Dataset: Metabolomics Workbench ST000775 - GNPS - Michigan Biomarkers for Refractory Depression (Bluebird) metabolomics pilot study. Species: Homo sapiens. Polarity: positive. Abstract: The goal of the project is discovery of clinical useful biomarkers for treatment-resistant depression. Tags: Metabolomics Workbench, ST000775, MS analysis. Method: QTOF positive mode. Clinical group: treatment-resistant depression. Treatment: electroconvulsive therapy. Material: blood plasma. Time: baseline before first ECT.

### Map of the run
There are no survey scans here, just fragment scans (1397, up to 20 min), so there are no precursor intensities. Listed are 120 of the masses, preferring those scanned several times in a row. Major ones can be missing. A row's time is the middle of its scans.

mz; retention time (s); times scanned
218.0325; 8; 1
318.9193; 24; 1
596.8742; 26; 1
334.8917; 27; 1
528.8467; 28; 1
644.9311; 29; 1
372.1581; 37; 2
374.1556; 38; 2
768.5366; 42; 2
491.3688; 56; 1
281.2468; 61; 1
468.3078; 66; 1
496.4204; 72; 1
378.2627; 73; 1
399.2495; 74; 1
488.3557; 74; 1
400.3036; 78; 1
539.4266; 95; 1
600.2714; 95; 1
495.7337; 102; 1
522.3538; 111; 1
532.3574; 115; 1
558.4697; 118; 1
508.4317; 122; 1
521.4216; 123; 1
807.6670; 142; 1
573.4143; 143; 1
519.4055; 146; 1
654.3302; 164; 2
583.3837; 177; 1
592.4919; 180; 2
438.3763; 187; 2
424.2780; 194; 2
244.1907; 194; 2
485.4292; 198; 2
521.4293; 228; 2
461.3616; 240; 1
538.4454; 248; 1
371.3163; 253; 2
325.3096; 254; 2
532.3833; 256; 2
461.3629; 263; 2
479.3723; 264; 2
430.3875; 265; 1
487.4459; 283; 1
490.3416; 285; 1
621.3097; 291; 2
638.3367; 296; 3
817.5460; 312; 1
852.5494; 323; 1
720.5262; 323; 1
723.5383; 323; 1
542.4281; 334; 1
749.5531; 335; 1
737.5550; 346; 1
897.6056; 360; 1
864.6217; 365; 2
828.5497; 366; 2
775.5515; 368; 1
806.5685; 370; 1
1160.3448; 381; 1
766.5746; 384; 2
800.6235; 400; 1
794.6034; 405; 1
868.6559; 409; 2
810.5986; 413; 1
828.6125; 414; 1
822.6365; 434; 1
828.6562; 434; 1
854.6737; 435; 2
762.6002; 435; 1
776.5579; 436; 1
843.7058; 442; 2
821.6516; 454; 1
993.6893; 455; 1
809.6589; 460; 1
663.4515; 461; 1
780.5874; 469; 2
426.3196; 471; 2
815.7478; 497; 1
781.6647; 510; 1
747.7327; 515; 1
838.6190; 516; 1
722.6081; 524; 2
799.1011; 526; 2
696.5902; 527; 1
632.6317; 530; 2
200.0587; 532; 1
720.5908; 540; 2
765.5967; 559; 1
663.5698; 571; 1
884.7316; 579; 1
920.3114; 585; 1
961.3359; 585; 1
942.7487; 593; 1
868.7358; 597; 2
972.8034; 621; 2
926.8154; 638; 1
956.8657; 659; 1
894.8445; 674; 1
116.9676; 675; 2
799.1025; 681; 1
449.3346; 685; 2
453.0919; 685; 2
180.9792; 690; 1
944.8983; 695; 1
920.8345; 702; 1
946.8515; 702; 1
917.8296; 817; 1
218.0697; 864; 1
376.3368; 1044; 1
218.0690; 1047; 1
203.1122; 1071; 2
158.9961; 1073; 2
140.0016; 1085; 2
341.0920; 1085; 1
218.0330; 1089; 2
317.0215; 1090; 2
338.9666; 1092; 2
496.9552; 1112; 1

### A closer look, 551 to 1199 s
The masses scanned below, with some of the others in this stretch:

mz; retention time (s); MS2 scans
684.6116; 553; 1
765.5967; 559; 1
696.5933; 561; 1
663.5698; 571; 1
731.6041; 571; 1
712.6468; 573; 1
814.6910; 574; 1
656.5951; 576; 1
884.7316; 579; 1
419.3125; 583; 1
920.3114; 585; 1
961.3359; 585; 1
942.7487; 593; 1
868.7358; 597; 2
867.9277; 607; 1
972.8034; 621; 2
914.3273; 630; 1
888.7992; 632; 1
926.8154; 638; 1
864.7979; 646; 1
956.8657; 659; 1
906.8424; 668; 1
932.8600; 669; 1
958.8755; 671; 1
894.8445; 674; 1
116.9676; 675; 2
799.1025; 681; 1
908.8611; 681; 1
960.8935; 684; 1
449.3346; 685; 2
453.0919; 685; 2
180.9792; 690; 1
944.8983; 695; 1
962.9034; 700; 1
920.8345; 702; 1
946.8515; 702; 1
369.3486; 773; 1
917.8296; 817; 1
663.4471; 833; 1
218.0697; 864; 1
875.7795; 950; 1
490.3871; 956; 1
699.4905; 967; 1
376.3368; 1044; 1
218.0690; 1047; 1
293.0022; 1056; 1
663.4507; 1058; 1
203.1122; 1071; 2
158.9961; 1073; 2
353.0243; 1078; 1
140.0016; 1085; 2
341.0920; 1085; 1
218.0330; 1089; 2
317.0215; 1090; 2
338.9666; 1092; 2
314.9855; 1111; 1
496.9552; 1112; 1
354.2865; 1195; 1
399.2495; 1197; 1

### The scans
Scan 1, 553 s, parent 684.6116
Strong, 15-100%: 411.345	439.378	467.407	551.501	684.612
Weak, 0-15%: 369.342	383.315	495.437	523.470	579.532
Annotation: triacylglycerol; TG 38:0; C41H78O6; [M+NH4]+. Only the total of carbons and double bonds is known.
Assigned peaks:
  m/z 684.612 C41H82NO6+ precursor
  m/z 579.532 C37H71O4+ (loss of C4H11NO2)
  m/z 551.501 C35H67O4+ (loss of C6H15NO2)
  m/z 523.470 C33H63O4+ (loss of C8H19NO2)
  m/z 439.378 C27H51O4+
  m/z 411.345 C25H47O4+
  m/z 383.315 C23H43O4+

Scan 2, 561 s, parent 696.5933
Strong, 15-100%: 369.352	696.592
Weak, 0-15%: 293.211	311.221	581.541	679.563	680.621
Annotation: Ion C45H78NO4+, likely [M+NH4]+ of C45H74O4; structure open. Estimated probability 0.99.
Assigned peaks:
  m/z 696.592 C45H78NO4+ precursor
  m/z 369.352 C27H45+
  m/z 311.221 C18H31O4+
  m/z 293.211 C18H29O3+

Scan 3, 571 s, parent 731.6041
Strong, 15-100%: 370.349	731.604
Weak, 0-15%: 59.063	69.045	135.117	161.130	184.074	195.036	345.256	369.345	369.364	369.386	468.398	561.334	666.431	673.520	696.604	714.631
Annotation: Fragments are those of a sphingomyelin. Mass fits SM 36:1;O2, C41H83N2O6P, as [M+H]+. Sum composition; the individual chains are not resolved.
Assigned peaks:
  m/z 731.604 C41H84N2O6P+ precursor
  m/z 370.349 C26H44N+
  m/z 369.386 C23H49N2O+
  m/z 184.074 C5H15NO4P+
  m/z 161.130 C7H17N2O2+
  m/z 135.117 C10H15+
  m/z 69.045 C3H5N2+

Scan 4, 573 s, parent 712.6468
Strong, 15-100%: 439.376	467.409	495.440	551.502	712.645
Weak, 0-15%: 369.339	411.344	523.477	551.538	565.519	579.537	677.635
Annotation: [M+NH4]+ of TG 40:0, C43H82O6 (rule-based lipid annotation).
Assigned peaks:
  m/z 712.645 C43H86NO6+ precursor
  m/z 579.537 C37H71O4+ (loss of C6H15NO2)
  m/z 565.519 C36H69O4+ (loss of C7H17NO2)
  m/z 551.538 C36H71O3+ (loss of C7H15NO3)
  m/z 551.502 C35H67O4+ (loss of C8H19NO2)
  m/z 495.440 C31H59O4+
  m/z 467.409 C29H55O4+

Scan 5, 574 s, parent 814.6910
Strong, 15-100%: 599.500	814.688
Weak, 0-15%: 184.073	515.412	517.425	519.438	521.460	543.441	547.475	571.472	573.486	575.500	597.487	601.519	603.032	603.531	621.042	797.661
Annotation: Level 3: TG 48:5 | C51H88O6 | [M+NH4]+. Sum composition; the individual chains are not resolved.
Assigned peaks:
  m/z 814.688 C51H92NO6+ precursor
  m/z 601.519 C39H69O4+
  m/z 597.487 C39H65O4+
  m/z 573.486 C37H65O4+
  m/z 571.472 C37H63O4+
  m/z 547.475 C35H63O4+
  m/z 543.441 C35H59O4+
  m/z 517.425 C33H57O4+
  m/z 515.412 C33H55O4+

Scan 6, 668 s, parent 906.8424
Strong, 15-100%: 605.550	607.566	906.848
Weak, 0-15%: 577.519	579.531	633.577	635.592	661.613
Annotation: [M+NH4]+ of TG 54:1, C57H108O6 (rule-based lipid annotation).
Assigned peaks:
  m/z 906.848 C57H112NO6+ precursor
  m/z 607.566 C39H75O4+
  m/z 605.550 C39H73O4+
  m/z 577.519 C37H69O4+

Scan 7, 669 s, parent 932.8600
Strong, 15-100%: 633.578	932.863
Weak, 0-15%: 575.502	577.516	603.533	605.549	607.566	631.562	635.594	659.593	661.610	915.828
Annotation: triacylglycerol; TG 56:2; C59H110O6; [M+NH4]+.
Assigned peaks:
  m/z 932.863 C59H114NO6+ precursor
  m/z 605.549 C39H73O4+
  m/z 603.533 C39H71O4+
  m/z 575.502 C37H67O4+

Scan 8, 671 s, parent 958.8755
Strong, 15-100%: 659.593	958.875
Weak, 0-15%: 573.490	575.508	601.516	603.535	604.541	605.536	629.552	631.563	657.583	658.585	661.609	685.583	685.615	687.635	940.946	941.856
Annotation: triacylglycerol; TG 58:3; C61H112O6; [M+NH4]+.
Assigned peaks:
  m/z 958.875 C61H116NO6+ precursor
  m/z 941.856 C61H113O6+ (loss of NH3)
  m/z 685.615 C45H81O4+
  m/z 657.583 C43H77O4+
  m/z 603.535 C39H71O4+
  m/z 575.508 C37H67O4+

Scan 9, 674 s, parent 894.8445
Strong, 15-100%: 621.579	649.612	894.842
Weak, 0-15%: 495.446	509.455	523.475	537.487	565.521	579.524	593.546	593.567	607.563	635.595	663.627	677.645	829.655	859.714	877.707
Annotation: Level 3: TG 53:0 | C56H108O6 | [M+NH4]+.
Assigned peaks:
  m/z 894.842 C56H112NO6+ precursor
  m/z 677.645 C44H85O4+
  m/z 663.627 C43H83O4+
  m/z 649.612 C42H81O4+
  m/z 635.595 C41H79O4+
  m/z 565.521 C36H69O4+
  m/z 537.487 C34H65O4+
  m/z 523.475 C33H63O4+
  m/z 509.455 C32H61O4+

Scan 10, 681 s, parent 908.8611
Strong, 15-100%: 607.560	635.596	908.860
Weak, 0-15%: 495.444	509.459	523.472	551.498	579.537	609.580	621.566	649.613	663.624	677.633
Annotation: Lipid: TG 54:0 (C57H110O6, [M+NH4]+).
Assigned peaks:
  m/z 908.860 C57H114NO6+ precursor
  m/z 649.613 C42H81O4+
  m/z 635.596 C41H79O4+
  m/z 579.537 C37H71O4+
  m/z 523.472 C33H63O4+
  m/z 509.459 C32H61O4+

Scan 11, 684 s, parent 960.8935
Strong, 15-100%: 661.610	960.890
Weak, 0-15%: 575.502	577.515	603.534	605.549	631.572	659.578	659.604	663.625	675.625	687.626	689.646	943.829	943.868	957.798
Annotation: Level 3: TG 58:2 | C61H114O6 | [M+NH4]+.
Assigned peaks:
  m/z 960.890 C61H118NO6+ precursor
  m/z 689.646 C45H85O4+
  m/z 687.626 C45H83O4+
  m/z 661.610 C43H81O4+
  m/z 605.549 C39H73O4+
  m/z 603.534 C39H71O4+
  m/z 575.502 C37H67O4+

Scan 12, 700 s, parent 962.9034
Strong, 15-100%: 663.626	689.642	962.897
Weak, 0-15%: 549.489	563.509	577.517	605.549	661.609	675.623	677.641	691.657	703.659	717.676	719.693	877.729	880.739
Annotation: Level 3: TG 58:1 | C61H116O6 | [M+NH4]+. Only the total of carbons and double bonds is known.
Assigned peaks:
  m/z 717.676 C47H89O4+
  m/z 703.659 C46H87O4+
  m/z 691.657 C45H87O4+
  m/z 689.642 C45H85O4+
  m/z 605.549 C39H73O4+
  m/z 577.517 C37H69O4+
  m/z 549.489 C35H65O4+

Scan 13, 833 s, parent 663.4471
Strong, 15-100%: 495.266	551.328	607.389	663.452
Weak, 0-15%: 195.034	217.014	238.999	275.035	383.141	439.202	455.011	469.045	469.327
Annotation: [M+H]+ of C42H63O4P. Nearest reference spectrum Tris(2,4-di-tert-butylphenyl)phosphate, CC(C)(C)c1ccc(OP(=O)(Oc2ccc(C(C)(C)C)cc2C(C)(C)C)Oc2ccc(C(C)(C)C)cc2C(C)(C)C)c(C(C)(C)C)c1; the fit is partial, so an isomer is as likely.
Assigned peaks:
  m/z 663.452 C42H64O4P+ precursor
  m/z 607.389 C38H56O4P+ (loss of C4H8)
  m/z 551.328 C34H48O4P+ (loss of C8H16)
  m/z 495.266 C30H40O4P+ (loss of C12H24)
  m/z 439.202 C26H32O4P+
  m/z 383.141 C22H24O4P+

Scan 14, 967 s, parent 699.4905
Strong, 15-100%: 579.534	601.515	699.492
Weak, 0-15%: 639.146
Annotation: Ion C37H73NaO8P+, likely [M+Na]+ of C37H73O8P; structure open. Estimated probability 0.99.
Assigned peaks:
  m/z 699.492 C37H73NaO8P+ precursor
  m/z 601.515 C37H70NaO4+ (loss of H3PO4)
  m/z 579.534 C35H72NaO4+ (loss of C2HO4P)

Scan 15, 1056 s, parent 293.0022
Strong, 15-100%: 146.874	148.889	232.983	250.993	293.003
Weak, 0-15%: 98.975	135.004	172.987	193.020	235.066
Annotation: Likely inorganic or metal-containing ion. Estimated probability 0.80.

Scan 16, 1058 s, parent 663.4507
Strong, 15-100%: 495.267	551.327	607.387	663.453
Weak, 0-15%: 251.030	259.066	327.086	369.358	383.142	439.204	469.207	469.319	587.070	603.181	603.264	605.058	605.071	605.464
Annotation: Tentative composition C42H64O4P+. This spectrum alone may not be enough to confirm it. Estimated probability 0.61.
Ranked candidates for C42H63O4P [M+H]+:
  10% Tris(2,4-di-tert-butylphenyl)phosphate, CC(C)(C)c1ccc(OP(=O)(Oc2ccc(C(C)(C)C)cc2C(C)(C)C)Oc2ccc(C(C)(C)C)cc2C(C)(C)C)c(C(C)(C)C)c1
  3% tris[4-(2,4,4-trimethylpentan-2-yl)phenyl] phosphate, CC(C)(C)CC(C)(C)c1ccc(OP(=O)(Oc2ccc(C(C)(C)CC(C)(C)C)cc2)Oc2ccc(C(C)(C)CC(C)(C)C)cc2)cc1
  3% tris(4-octylphenyl) phosphate, CCCCCCCCc1ccc(OP(=O)(Oc2ccc(CCCCCCCC)cc2)Oc2ccc(CCCCCCCC)cc2)cc1
  84% other
Assigned peaks:
  m/z 663.453 C42H64O4P+ precursor
  m/z 551.327 C34H48O4P+ (loss of C8H16)
  m/z 495.267 C30H40O4P+ (loss of C12H24)
  m/z 439.204 C26H32O4P+
  m/z 383.142 C22H24O4P+

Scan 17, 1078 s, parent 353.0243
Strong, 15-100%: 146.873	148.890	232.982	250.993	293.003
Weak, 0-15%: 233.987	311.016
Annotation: Tentative formulas, best first: C9H15NaO11P+ 0.31. Mass differences fit C2H2O to 311.016, C2H4O2 to 293.003.

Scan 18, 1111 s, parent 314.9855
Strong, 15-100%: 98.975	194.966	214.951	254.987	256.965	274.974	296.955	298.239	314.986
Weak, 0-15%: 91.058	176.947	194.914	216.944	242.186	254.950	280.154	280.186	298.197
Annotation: Likely inorganic or metal-containing ion. Estimated probability 0.65.

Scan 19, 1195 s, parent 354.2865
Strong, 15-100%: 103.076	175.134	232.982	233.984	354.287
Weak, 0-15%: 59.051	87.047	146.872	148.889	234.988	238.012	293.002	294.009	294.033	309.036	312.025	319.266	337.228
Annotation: Ion C17H40NO6+, likely [M+NH4]+ of C17H36O6; structure open.

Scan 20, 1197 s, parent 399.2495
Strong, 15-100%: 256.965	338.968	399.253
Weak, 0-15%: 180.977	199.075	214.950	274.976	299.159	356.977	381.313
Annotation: Tentative composition C18H40O7P+. Much of the strong signal is not assigned to this ion.

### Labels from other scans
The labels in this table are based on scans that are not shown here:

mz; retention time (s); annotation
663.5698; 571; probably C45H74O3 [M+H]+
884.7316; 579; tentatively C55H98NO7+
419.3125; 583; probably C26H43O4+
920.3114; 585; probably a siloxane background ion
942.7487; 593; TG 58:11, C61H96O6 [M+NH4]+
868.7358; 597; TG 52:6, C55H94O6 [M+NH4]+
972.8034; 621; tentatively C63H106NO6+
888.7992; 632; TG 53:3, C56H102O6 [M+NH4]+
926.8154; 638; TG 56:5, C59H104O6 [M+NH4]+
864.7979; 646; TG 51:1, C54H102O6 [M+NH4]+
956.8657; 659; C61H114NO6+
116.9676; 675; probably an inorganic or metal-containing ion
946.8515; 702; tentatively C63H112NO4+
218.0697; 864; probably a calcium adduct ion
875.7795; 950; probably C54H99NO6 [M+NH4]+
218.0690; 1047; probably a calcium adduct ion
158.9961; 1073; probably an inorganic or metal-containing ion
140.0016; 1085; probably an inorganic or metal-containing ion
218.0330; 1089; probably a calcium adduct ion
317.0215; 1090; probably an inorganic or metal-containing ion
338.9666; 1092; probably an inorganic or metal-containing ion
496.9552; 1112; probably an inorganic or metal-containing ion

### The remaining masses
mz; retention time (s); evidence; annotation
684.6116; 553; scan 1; TG 38:0, C41H78O6 [M+NH4]+
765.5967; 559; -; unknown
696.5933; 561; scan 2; probably C45H74O4 [M+NH4]+
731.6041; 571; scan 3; SM 36:1;O2, C41H83N2O6P [M+H]+
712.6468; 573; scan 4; TG 40:0, C43H82O6 [M+NH4]+
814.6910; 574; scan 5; TG 48:5, C51H88O6 [M+NH4]+
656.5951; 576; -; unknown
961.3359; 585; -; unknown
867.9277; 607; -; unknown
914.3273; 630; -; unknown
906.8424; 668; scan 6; TG 54:1, C57H108O6 [M+NH4]+
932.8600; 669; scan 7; TG 56:2, C59H110O6 [M+NH4]+
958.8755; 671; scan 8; TG 58:3, C61H112O6 [M+NH4]+
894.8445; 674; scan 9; TG 53:0, C56H108O6 [M+NH4]+
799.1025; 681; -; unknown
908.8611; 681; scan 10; TG 54:0, C57H110O6 [M+NH4]+
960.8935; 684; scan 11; TG 58:2, C61H114O6 [M+NH4]+
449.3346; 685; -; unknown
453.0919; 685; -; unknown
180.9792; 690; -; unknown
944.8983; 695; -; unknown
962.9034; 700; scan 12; TG 58:1, C61H116O6 [M+NH4]+
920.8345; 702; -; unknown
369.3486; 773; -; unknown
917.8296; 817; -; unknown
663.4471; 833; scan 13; tentatively Tris(2,4-di-tert-butylphenyl)phosphate or an isomer, C42H63O4P [M+H]+, usually a lab contaminant
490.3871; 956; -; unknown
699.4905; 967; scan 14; probably C37H73O8P [M+Na]+
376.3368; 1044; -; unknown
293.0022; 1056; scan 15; probably an inorganic or metal-containing ion
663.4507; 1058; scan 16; tentatively C42H64O4P+
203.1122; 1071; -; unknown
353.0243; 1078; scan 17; unknown
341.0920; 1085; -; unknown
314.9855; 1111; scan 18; probably an inorganic or metal-containing ion
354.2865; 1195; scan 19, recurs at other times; probably C17H36O6 [M+NH4]+ (perhaps background, or a peak's tail)
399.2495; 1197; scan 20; tentatively C18H40O7P+ (the spectrum may be mixed)